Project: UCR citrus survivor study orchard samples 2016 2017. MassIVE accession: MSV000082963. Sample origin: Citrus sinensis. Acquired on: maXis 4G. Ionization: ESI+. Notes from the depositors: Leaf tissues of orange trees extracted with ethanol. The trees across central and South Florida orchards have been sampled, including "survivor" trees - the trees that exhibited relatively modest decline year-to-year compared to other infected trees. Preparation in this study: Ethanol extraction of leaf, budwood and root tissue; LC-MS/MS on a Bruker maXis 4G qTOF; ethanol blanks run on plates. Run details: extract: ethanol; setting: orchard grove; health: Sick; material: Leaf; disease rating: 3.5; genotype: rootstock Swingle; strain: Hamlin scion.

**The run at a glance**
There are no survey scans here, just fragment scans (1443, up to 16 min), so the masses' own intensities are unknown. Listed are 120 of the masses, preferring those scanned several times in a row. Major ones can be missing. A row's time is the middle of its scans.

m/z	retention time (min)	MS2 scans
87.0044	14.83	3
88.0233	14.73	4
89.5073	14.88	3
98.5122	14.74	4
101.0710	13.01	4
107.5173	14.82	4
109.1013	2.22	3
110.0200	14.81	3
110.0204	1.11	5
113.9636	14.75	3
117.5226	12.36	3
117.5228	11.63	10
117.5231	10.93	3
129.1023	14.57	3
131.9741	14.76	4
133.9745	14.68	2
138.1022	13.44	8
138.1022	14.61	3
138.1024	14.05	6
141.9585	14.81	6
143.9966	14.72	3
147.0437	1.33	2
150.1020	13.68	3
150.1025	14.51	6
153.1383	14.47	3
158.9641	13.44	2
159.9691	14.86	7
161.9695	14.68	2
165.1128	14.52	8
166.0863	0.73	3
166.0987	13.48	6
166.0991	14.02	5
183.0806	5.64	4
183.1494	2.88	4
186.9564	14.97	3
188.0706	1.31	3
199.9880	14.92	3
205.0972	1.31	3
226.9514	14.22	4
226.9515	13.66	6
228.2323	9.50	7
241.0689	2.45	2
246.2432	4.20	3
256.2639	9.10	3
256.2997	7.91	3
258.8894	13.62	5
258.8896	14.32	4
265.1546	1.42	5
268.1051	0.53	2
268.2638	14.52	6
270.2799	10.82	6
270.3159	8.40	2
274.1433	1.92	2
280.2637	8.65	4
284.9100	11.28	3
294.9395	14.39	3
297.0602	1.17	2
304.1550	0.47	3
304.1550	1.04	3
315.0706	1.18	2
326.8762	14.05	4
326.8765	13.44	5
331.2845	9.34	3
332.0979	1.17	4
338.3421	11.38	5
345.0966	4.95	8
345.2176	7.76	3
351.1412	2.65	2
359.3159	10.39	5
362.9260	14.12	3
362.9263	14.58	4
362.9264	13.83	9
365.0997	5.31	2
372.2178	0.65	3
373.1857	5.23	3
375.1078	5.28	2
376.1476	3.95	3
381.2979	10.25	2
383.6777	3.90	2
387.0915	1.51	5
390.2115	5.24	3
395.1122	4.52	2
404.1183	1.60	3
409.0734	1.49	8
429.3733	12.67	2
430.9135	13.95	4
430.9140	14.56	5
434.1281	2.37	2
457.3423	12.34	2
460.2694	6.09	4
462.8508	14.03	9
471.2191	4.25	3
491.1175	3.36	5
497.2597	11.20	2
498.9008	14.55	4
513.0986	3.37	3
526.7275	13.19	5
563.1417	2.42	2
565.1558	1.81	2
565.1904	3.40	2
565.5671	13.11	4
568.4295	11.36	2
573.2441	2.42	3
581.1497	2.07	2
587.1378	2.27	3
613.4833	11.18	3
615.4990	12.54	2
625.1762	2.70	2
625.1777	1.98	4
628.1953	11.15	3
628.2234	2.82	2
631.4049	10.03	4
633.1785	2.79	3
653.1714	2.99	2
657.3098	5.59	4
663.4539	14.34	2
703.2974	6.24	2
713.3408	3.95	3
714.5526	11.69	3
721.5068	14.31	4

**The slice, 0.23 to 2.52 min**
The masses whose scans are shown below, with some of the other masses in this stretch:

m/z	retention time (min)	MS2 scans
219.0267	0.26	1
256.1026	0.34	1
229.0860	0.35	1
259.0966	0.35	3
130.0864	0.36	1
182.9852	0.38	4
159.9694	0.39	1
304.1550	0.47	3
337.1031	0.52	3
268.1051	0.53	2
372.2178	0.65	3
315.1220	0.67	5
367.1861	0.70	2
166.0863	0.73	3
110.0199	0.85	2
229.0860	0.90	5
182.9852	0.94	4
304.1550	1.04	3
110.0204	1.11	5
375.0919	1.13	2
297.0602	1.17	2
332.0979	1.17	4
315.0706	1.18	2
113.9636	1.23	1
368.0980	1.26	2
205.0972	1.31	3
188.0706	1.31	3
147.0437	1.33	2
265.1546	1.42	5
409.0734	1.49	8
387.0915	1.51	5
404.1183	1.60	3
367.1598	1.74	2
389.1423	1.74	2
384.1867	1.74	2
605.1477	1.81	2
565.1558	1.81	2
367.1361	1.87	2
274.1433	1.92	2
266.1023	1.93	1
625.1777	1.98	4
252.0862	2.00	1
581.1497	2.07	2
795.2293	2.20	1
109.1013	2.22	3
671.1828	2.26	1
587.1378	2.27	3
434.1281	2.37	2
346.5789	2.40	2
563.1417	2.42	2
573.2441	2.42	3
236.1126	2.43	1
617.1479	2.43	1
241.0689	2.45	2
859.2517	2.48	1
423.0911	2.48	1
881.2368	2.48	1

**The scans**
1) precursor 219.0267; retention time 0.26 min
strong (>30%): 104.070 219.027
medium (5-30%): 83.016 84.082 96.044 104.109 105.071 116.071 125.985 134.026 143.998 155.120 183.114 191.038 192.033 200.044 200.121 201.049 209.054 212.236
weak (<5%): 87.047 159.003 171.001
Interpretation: No formula scored well. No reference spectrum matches.

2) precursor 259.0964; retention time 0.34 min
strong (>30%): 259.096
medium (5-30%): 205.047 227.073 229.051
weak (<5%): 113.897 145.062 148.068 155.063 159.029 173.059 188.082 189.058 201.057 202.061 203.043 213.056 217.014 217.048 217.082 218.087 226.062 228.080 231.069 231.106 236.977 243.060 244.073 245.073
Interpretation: Ion formula C15H15O4+; adduct and structure open. This scan alone may not settle the call.
Chance of each structure for C15H14O4 [M+H]+: 5-Methoxyseselin, COc1cc2c(c3oc(=O)ccc13)C=CC(C)(C)O2 (6%); Xanthoxyletin, COc1c2c(cc3oc(=O)ccc13)OC(C)(C)C=C2 (4%); other (90%)
Annotated peaks: m/z 259.096 precursor; m/z 229.051 C13H9O4+; m/z 217.048 C12H9O4+; m/z 213.056 C13H9O3+; m/z 205.047 C11H9O4+; m/z 173.059 C11H9O2+

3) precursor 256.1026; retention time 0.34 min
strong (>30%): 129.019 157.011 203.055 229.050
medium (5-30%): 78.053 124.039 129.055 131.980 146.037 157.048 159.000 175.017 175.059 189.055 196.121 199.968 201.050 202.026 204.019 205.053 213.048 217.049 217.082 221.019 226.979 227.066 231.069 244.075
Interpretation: Likely formula C8H14O8 ([M+NH4]+, ion C8H18NO8+). This scan alone may not settle the call.
Chance of each structure for C8H14O8 [M+NH4]+: 6-ethoxy-2,3,4,5-tetrahydroxy-6-oxohexanoic acid, CCOC(=O)C(O)C(O)C(O)C(O)C(=O)O (28%); other (72%)
Annotated peaks: m/z 203.055 C8H11O6+; m/z 175.059 C7H11O5+; m/z 157.048 C7H9O4+; m/z 157.011 C6H5O5+; m/z 129.055 C6H9O3+; m/z 129.019 C5H5O4+

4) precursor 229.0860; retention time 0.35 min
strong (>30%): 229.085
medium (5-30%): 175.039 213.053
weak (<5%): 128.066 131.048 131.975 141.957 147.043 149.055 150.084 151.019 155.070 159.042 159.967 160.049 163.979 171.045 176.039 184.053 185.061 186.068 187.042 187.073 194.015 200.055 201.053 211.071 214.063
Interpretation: Likely formula C14H12O3 ([M+H]+, ion C14H13O3+). Class: Coumarins and derivatives. This scan alone may not settle the call.
Chance of each structure for C14H12O3 [M+H]+: Seselin, CC1(C)C=Cc2c(ccc3ccc(=O)oc23)O1 (8%); angenomalin, C=C(C)C1Cc2c(ccc3ccc(=O)oc23)O1 (7%); other (85%)
Annotated peaks: m/z 229.085 precursor; m/z 213.053 C13H9O3+; m/z 201.053 C12H9O3+; m/z 185.061 C12H9O2+; m/z 175.039 C10H7O3+; m/z 171.045 C11H7O2+; m/z 147.043 C9H7O2+; m/z 131.048 C9H7O+

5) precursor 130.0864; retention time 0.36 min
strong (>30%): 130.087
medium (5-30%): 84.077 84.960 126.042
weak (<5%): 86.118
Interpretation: Ion formula C6H12NO2+; adduct and structure open.

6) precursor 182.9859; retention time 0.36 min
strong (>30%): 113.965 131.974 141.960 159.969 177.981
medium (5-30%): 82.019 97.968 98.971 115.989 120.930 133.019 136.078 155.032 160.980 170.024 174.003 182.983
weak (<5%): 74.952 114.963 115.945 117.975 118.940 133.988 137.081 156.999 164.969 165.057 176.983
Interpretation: Reads as inorganic or metal-containing ion.

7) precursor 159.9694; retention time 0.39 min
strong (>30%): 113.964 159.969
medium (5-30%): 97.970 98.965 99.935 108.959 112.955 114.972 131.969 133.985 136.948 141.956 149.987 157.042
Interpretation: Best ion formula, uncertain: C4H2NO4S+. This spectrum alone may not be enough to confirm it.

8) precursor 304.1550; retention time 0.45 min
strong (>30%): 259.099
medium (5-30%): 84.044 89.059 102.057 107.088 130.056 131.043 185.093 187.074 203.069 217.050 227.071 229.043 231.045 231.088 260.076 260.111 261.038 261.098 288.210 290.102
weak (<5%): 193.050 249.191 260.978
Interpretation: Ion formula C17H22NO4+; adduct and structure open. This scan alone may not settle the call.

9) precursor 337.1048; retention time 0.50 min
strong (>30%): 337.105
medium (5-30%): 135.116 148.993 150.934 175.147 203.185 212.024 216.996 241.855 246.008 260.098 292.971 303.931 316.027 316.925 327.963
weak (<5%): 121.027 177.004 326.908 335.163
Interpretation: Best ion formula, uncertain: C18H18NaO5+. Another ion of the same compound would help confirm this.

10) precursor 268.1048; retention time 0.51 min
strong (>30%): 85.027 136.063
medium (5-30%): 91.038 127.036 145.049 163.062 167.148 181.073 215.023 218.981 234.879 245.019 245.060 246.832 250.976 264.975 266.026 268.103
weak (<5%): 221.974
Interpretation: Tentatively Adenosine, Nc1ncnc2c1ncn2C1OC(CO)C(O)C1O or a related isomer (C10H13N5O4, [M+H]+).
Chance of each structure for C10H13N5O4 [M+H]+: Adenosine, Nc1ncnc2c1ncn2C1OC(CO)C(O)C1O (49%); other (51%)
Annotated peaks: m/z 268.103 precursor; m/z 181.073 C7H9N4O2+; m/z 163.062 C7H7N4O+

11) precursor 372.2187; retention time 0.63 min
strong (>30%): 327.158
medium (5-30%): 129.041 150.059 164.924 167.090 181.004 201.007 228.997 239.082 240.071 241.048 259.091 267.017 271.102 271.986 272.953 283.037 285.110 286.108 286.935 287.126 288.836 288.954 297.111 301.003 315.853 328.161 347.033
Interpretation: Best ion formula, uncertain: C22H30NO4+. This scan alone may not settle the call.
Annotated peaks: m/z 327.158 C20H23O4+; m/z 287.126 C17H19O4+; m/z 286.108 C16H16NO4+; m/z 285.110 C17H17O4+

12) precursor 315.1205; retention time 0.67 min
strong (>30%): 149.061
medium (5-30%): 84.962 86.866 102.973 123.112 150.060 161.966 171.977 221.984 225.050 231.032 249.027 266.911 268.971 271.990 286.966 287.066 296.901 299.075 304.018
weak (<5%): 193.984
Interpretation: Best ion formula, uncertain: C18H19O5+. This scan alone may not settle the call. Some main peaks are unassigned, so the spectrum may be mixed.

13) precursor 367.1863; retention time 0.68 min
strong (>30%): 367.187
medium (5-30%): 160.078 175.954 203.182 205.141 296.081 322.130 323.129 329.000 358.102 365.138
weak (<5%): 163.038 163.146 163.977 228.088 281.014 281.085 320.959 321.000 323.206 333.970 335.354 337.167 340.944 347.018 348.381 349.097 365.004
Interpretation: Ion formula C18H27N2O6+; adduct and structure open. This scan alone may not settle the call.

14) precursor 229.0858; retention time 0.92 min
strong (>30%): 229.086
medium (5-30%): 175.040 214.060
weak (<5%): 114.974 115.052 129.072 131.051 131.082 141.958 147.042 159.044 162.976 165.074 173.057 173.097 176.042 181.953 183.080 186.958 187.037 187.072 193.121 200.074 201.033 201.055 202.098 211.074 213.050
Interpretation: Likely formula C14H12O3 ([M+H]+, ion C14H13O3+). Class: Coumarins and derivatives. This scan alone may not settle the call.
Chance of each structure for C14H12O3 [M+H]+: Seselin, CC1(C)C=Cc2c(ccc3ccc(=O)oc23)O1 (8%); angenomalin, C=C(C)C1Cc2c(ccc3ccc(=O)oc23)O1 (7%); other (85%)
Annotated peaks: m/z 229.086 precursor; m/z 211.074 C14H11O2+; m/z 201.055 C12H9O3+; m/z 187.037 C11H7O3+; m/z 183.080 C13H11O+; m/z 175.040 C10H7O3+; m/z 173.097 C12H13O+; m/z 159.044 C10H7O2+

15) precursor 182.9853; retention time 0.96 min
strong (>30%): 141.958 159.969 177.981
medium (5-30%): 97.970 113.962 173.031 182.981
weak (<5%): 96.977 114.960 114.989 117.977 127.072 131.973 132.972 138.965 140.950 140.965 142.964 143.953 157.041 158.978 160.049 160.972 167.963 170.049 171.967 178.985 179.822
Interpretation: Reads as inorganic or metal-containing ion.

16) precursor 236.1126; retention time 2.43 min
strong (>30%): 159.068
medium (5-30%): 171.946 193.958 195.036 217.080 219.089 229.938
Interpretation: Ion formula C9H18NO6+; adduct and structure open. This scan alone may not settle the call. Some main peaks are unassigned, so the spectrum may be mixed.

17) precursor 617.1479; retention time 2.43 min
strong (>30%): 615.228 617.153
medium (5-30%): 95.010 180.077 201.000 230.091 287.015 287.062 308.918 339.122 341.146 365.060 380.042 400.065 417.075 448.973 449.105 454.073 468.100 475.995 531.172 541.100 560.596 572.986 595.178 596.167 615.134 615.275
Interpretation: Best ion formula, uncertain: C27H30NaO15+.

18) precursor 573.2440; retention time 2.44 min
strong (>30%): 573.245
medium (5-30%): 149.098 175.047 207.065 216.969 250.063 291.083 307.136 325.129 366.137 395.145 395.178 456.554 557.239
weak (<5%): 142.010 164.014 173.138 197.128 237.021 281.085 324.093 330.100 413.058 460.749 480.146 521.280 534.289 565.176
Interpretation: Best ion formula, uncertain: C29H37N2O10+. This scan alone may not settle the call.
Annotated peaks: m/z 573.245 precursor; m/z 395.178 C19H27N2O7+; m/z 366.137 C14H24NO10+; m/z 325.129 C16H21O7+; m/z 324.093 C11H18NO10+; m/z 281.085 C10H17O9+; m/z 207.065 C11H11O4+; m/z 197.128 C10H17N2O2+

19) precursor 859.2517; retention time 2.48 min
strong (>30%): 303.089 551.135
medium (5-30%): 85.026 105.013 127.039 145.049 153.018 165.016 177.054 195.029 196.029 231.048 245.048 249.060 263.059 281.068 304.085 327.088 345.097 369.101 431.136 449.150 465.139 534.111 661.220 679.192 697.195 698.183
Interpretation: Likely formula C37H46O23 ([M+H]+, ion C37H47O23+). Class: Flavonoids.
Annotated peaks: m/z 697.195 C31H37O18+; m/z 679.192 C24H39O22+; m/z 661.220 C25H41O20+; m/z 551.135 C25H27O14+; m/z 465.139 C22H25O11+; m/z 369.101 C13H21O12+; m/z 345.097 C18H17O7+; m/z 327.088 C18H15O6+; m/z 303.089 C9H19O11+; m/z 263.059 C6H15O11+; m/z 249.060 C9H13O8+; m/z 245.048 C6H13O10+; m/z 231.048 C9H11O7+; m/z 195.029 C9H7O5+; m/z 177.054 C10H9O3+; m/z 153.018 C7H5O4+; m/z 145.049 C6H9O4+; m/z 127.039 C6H7O3+

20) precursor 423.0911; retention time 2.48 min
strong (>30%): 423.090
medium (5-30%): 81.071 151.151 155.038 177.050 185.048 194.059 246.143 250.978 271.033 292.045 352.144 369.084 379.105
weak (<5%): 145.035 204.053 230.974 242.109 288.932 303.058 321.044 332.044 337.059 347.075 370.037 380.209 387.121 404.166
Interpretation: Best ion formula, uncertain: C17H20NaO11+. This scan alone may not settle the call.

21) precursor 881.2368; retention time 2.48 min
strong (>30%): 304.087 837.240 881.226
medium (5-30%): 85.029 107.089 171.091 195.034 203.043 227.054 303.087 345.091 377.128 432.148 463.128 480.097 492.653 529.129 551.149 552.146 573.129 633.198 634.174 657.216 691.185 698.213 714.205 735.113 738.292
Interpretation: Appears at about the same time as scan 19, and together they fit one molecule, C37H46O23, as [M+H]+ there and [M+Na]+ here. So this ion is probably C37H46NaO23+.
Annotated peaks: m/z 881.226 precursor; m/z 837.240 C36H46NaO21+; m/z 303.087 C16H15O6+; m/z 227.054 C10H11O6+; m/z 85.029 C4H5O2+

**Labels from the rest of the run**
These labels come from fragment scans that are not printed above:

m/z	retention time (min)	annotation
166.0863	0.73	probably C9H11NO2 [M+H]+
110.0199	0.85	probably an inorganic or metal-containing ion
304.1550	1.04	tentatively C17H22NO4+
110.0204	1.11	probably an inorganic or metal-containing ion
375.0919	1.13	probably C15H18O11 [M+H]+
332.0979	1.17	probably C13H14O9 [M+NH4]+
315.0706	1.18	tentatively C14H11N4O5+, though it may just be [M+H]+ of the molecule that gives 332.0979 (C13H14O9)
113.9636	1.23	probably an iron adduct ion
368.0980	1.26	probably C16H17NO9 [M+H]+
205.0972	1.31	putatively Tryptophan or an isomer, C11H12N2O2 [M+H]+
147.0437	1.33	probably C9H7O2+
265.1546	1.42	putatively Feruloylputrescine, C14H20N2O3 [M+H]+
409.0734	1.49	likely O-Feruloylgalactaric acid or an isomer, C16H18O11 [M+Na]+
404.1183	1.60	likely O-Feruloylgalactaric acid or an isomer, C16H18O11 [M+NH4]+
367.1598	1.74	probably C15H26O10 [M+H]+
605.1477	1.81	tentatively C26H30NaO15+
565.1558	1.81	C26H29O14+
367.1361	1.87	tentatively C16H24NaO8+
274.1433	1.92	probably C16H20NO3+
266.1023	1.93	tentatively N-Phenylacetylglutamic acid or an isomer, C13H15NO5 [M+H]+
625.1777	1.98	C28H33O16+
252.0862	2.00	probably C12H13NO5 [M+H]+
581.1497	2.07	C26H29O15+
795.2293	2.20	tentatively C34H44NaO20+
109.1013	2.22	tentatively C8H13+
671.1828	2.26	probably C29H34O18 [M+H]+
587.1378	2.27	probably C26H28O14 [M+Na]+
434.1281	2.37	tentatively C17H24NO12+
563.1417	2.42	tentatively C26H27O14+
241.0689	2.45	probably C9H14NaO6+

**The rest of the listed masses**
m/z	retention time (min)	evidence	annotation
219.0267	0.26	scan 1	no label
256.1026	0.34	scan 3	probably C8H14O8 [M+NH4]+
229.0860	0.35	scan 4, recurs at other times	probably C14H12O3 [M+H]+ (perhaps background, or a peak's tail)
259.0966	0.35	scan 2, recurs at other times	probably C15H15O4+ (perhaps background, or a peak's tail)
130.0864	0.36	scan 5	probably C6H12NO2+
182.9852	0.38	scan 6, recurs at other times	probably an inorganic or metal-containing ion (perhaps background, or a peak's tail)
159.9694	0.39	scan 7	tentatively C4H2NO4S+
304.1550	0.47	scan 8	probably C17H22NO4+
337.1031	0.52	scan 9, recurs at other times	tentatively C18H18NaO5+ (perhaps background, or a peak's tail)
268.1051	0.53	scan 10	tentatively Adenosine or an isomer, C10H13N5O4 [M+H]+
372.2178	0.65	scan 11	tentatively C22H30NO4+
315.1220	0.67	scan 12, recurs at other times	tentatively C18H19O5+ (the spectrum may be mixed) (perhaps background, or a peak's tail)
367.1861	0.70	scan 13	probably C18H27N2O6+
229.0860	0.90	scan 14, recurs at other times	probably C14H12O3 [M+H]+ (perhaps background, or a peak's tail)
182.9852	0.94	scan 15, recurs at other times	probably an inorganic or metal-containing ion (perhaps background, or a peak's tail)
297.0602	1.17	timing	probably [M+H-H2O]+ of the molecule that gives 332.0979 (C13H14O9)
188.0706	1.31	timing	probably [M+H-NH3]+ of the molecule that gives 205.0972 (putatively Tryptophan or an isomer)
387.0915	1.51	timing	probably [M+H]+ of the molecule that gives 409.0734 (likely O-Feruloylgalactaric acid or an isomer)
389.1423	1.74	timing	probably [M+Na]+ of the molecule that gives 367.1598 (C15H26O10)
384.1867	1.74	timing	probably [M+NH4]+ of the molecule that gives 367.1598 (C15H26O10)
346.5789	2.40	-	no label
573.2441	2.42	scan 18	tentatively C29H37N2O10+
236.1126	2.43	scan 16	probably C9H18NO6+ (the spectrum may be mixed)
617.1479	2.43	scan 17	tentatively C27H30NaO15+
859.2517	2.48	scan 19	probably C37H46O23 [M+H]+
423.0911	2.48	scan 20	tentatively C17H20NaO11+
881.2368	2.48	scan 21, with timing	probably [M+Na]+ of the molecule that gives 859.2517 (C37H46O23)

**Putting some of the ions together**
- At 1.17 min, 2 masses probably come from one molecule, C13H14O9: 332.0979 [M+NH4]+ and 297.0602 [M+H-H2O]+.
- At 1.31 min, 2 masses probably come from one molecule, putatively Tryptophan or an isomer (C11H12N2O2): 205.0972 [M+H]+ and 188.0706 [M+H-NH3]+.
- At 1.49 min, 2 masses probably come from one molecule, likely O-Feruloylgalactaric acid or an isomer (C16H18O11): 409.0734 [M+Na]+ and 387.0915 [M+H]+.
- At 1.74 min, 3 masses probably come from one molecule, C15H26O10: 367.1598 [M+H]+, 389.1423 [M+Na]+ and 384.1867 [M+NH4]+.
- At 2.48 min, 2 masses probably come from one molecule, C37H46O23: 859.2517 [M+H]+ and 881.2368 [M+Na]+.